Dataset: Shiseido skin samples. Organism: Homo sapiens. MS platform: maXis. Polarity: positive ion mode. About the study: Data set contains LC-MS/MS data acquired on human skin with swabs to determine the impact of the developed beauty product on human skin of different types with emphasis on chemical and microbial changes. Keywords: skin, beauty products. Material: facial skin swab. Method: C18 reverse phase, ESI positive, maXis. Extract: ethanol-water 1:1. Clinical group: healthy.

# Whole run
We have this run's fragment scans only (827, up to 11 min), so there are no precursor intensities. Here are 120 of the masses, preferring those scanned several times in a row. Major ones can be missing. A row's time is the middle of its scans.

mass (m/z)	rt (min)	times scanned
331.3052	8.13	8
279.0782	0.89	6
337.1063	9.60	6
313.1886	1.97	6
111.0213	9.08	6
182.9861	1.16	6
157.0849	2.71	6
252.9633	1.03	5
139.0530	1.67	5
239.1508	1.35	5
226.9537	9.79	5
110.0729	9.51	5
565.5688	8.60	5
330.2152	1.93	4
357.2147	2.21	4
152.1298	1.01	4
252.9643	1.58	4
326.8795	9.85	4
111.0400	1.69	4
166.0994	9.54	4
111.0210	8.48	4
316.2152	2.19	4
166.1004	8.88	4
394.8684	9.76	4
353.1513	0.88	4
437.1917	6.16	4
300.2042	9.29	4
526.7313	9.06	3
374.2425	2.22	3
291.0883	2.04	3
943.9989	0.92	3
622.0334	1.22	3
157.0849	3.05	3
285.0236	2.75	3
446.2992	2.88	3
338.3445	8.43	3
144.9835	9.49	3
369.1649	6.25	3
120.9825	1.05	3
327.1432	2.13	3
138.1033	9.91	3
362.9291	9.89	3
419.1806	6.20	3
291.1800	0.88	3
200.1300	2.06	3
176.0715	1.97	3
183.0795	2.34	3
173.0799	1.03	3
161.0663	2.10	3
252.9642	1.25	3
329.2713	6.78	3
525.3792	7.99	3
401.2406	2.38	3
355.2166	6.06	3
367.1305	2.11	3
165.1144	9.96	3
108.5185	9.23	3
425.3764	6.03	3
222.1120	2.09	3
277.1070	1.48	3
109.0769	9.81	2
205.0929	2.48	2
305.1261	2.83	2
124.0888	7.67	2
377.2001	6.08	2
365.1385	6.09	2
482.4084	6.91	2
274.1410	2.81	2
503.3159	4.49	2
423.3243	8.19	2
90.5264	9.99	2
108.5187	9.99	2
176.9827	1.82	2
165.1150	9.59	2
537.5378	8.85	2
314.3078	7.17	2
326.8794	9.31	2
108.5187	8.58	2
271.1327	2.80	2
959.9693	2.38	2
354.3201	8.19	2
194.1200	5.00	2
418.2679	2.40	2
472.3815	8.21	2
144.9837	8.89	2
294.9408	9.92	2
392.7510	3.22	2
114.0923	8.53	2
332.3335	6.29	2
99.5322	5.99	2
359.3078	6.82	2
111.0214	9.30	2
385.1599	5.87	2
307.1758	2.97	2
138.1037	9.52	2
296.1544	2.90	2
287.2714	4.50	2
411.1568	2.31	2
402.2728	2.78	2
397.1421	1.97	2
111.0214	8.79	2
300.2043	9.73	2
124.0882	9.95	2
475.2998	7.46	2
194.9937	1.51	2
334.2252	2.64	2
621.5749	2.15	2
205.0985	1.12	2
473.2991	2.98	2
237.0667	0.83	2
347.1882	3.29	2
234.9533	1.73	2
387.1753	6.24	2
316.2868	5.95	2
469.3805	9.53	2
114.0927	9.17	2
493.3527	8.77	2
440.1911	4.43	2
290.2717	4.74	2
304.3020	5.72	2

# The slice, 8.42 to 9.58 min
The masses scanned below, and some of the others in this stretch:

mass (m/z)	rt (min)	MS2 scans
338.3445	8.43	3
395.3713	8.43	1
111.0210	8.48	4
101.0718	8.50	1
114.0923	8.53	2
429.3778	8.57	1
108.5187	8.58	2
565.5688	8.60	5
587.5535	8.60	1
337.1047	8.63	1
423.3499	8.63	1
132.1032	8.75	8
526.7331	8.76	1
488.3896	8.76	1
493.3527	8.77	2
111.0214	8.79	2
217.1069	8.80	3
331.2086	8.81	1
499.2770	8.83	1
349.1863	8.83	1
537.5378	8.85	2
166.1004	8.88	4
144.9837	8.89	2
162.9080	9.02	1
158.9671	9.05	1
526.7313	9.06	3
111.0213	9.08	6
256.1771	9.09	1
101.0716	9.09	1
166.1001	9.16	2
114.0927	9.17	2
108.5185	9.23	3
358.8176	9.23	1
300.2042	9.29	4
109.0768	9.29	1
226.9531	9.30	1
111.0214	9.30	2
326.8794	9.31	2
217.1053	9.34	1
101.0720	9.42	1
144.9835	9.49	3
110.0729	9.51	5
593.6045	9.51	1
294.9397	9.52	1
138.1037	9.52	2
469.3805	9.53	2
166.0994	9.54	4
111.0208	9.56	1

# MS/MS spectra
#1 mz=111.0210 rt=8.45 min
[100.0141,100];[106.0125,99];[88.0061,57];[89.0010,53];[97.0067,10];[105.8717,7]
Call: Ion formula probably C2H8O3P+. A better scan would help confirm this. Much of the strong signal is not assigned to this ion.

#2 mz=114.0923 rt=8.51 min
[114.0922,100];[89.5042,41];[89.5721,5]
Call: Composition C6H12NO+; not identified further. A better scan would help confirm this.

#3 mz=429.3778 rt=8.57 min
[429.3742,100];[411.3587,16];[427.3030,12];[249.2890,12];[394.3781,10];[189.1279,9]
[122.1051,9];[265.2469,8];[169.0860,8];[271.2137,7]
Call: Ion formula probably C29H49O2+. A better scan would help confirm this.

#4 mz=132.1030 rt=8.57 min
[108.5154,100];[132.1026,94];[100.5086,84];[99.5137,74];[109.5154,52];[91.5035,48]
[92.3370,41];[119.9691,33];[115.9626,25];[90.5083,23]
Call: Composition C6H14NO2+; not identified further. A better scan would help confirm this. Much of the strong signal is not assigned to this ion.

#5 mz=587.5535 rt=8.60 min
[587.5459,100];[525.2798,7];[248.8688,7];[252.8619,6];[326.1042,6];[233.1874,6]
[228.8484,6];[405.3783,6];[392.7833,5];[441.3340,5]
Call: Composition C36H72N2NaO2+; not identified further. This ion alone may not settle the call.

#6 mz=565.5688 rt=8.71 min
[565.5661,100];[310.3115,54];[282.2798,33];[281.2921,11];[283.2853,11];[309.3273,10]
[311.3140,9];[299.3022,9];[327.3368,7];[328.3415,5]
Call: Likely N-[2-(hexadecanoylamino)ethyl]octadecanamide, CCCCCCCCCCCCCCCCCC(=O)NCCNC(=O)CCCCCCCCCCCCCCC or a close isomer (C36H72N2O2, [M+H]+).
Fragment ions: 281.2921: C18H37N2+; 282.2798: C18H36NO+; 309.3273: C20H41N2+; 310.3115: C20H40NO+; 327.3368: C20H43N2O+; 565.5661: C36H73N2O2+ precursor

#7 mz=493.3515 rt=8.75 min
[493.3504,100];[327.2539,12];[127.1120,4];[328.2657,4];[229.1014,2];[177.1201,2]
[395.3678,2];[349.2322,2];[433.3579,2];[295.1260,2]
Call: Ion formula probably C27H50NaO6+.

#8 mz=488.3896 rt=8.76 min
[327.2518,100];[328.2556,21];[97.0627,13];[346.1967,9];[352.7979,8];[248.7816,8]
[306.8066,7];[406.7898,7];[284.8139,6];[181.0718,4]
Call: Ion formula probably C27H54NO6+.
Fragment ions: 327.2518: C19H35O4+ (loss of C8H19NO2)

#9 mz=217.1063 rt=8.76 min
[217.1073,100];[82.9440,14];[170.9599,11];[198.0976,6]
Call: Reads as inorganic or metal-containing ion. A better scan would help confirm this.

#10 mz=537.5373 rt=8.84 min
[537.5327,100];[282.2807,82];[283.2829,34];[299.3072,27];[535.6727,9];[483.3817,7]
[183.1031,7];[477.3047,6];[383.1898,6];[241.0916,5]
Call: Ion formula probably C34H69N2O2+.
Ranked candidates for C34H68N2O2 [M+H]+: N-[2-(hexadecanoylamino)ethyl]hexadecanamide, CCCCCCCCCCCCCCCC(=O)NCCNC(=O)CCCCCCCCCCCCCCC (0.21); not listed (0.79)
Fragment ions: 282.2807: C18H36NO+; 299.3072: C18H39N2O+; 537.5327: C34H69N2O2+ precursor

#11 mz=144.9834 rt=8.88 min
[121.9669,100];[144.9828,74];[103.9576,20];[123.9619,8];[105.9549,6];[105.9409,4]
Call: Reads as inorganic or metal-containing ion.

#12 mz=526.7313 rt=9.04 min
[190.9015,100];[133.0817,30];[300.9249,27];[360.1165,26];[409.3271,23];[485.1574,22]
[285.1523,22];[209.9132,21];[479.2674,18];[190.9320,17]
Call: Reads as inorganic or metal-containing ion. A better scan would help confirm this.

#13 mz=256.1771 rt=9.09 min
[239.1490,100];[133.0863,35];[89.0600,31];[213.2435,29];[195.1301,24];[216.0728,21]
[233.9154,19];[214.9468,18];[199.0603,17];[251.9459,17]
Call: Likely pentaethylene glycol, OCCOCCOCCOCCOCCO (C10H22O6, [M+NH4]+). A better scan would help confirm this.
Ranked candidates for C10H22O6 [M+NH4]+: pentaethylene glycol, OCCOCCOCCOCCOCCO (0.81); not listed (0.19)
Fragment ions: 89.0600: C4H9O2+; 133.0863: C6H13O3+; 239.1490: C10H23O6+ (loss of NH3)

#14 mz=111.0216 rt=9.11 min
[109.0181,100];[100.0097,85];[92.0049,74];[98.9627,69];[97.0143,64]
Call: Ion formula probably C2H8O3P+. A better scan would help confirm this.

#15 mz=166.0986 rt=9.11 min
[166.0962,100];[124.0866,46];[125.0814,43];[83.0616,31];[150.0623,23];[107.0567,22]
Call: Ion formula probably C8H12N3O+. A better scan would help confirm this.

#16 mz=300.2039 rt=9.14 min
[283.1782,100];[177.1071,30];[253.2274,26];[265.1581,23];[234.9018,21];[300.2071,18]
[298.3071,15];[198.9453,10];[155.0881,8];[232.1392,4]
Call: Ion formula probably C12H30NO7+. A better scan would help confirm this.

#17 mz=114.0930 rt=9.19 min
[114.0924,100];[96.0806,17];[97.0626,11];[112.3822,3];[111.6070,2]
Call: Ion C6H12NO+, likely [M+H]+ of C6H11NO; structure open.
Fragment ions: 96.0806: C6H10N+ (loss of H2O); 114.0924: C6H12NO+ precursor

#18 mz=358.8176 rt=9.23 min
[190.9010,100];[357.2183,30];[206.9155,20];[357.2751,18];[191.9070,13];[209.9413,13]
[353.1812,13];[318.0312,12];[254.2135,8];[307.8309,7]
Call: Reads as inorganic or metal-containing ion. A better scan would help confirm this.

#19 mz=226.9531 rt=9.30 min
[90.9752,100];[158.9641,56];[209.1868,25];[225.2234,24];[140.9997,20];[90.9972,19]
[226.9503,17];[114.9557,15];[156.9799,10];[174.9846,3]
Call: Reads as salt cluster ion. A better scan would help confirm this.

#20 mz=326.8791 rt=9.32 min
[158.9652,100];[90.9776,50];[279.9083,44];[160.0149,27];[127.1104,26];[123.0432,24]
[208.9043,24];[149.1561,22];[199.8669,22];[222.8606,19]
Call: Reads as inorganic or metal-containing ion. A better scan would help confirm this.

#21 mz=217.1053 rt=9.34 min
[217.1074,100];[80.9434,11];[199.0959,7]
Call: Reads as inorganic or metal-containing ion. A better scan would help confirm this.

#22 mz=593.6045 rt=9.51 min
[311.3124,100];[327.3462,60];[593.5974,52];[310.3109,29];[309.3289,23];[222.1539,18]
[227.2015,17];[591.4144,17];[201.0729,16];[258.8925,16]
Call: Ion formula probably C38H77N2O2+. A better scan would help confirm this. Much of the strong signal is not assigned to this ion.

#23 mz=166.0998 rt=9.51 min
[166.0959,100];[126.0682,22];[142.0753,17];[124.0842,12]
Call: Ion formula probably C8H12N3O+. A better scan would help confirm this.

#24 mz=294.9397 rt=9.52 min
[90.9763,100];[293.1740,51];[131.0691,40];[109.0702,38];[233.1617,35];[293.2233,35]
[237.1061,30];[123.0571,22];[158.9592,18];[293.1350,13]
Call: Reads as salt cluster ion. A better scan would help confirm this.

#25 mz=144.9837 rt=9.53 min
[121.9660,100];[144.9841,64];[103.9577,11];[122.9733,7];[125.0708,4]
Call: Composition C5H2N2NaS+; not identified further. A better scan would help confirm this. Much of the strong signal is not assigned to this ion.

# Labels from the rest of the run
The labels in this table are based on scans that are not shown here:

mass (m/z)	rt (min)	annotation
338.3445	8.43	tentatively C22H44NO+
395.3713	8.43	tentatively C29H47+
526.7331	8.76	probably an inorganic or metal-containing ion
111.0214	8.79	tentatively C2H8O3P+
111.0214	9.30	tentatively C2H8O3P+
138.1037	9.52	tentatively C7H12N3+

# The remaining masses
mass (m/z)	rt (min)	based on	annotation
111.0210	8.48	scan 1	tentatively C2H8O3P+ (the spectrum may be mixed)
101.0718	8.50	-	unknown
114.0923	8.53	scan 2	probably C6H12NO+
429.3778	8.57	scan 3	tentatively C29H49O2+
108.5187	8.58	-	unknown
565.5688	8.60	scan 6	likely N-[2-(hexadecanoylamino)ethyl]octadecanamide or an isomer, C36H72N2O2 [M+H]+, usually a lab contaminant
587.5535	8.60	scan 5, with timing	probably [M+Na]+ of the molecule that gives 565.5688 (likely N-[2-(hexadecanoylamino)ethyl]octadecanamide or an isomer), usually a lab contaminant
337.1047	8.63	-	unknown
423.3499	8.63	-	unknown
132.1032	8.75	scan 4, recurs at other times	probably C6H14NO2+ (the spectrum may be mixed) (perhaps background, or a peak's tail)
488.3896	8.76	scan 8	tentatively C27H54NO6+
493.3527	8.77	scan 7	tentatively C27H50NaO6+
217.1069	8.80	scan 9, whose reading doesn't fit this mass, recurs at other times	unknown (perhaps background, or a peak's tail)
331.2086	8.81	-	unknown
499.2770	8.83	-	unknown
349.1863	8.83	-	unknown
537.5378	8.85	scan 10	tentatively C34H69N2O2+
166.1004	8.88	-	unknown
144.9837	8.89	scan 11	probably an inorganic or metal-containing ion
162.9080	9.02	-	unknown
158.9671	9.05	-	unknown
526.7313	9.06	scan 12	probably an inorganic or metal-containing ion
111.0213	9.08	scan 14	tentatively C2H8O3P+
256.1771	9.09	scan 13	likely pentaethylene glycol, C10H22O6 [M+NH4]+, usually a lab contaminant
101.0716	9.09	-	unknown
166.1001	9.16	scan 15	tentatively C8H12N3O+
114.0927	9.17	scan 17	probably C6H11NO [M+H]+
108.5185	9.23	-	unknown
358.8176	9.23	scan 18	probably an inorganic or metal-containing ion
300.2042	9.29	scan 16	tentatively C12H30NO7+
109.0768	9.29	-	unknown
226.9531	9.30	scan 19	probably a salt cluster ion
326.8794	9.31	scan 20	probably an inorganic or metal-containing ion
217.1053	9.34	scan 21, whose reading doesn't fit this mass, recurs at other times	unknown (perhaps background, or a peak's tail)
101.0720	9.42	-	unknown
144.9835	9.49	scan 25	probably C5H2N2NaS+ (the spectrum may be mixed)
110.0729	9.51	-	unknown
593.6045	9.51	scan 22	tentatively C38H77N2O2+ (the spectrum may be mixed)
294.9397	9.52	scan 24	probably a salt cluster ion
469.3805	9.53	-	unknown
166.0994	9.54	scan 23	tentatively C8H12N3O+
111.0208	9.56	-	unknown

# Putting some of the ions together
- At 8.60 min, 2 masses probably come from one molecule, likely N-[2-(hexadecanoylamino)ethyl]octadecanamide or an isomer (C36H72N2O2), usually a lab contaminant: 565.5688 [M+H]+ and 587.5535 [M+Na]+.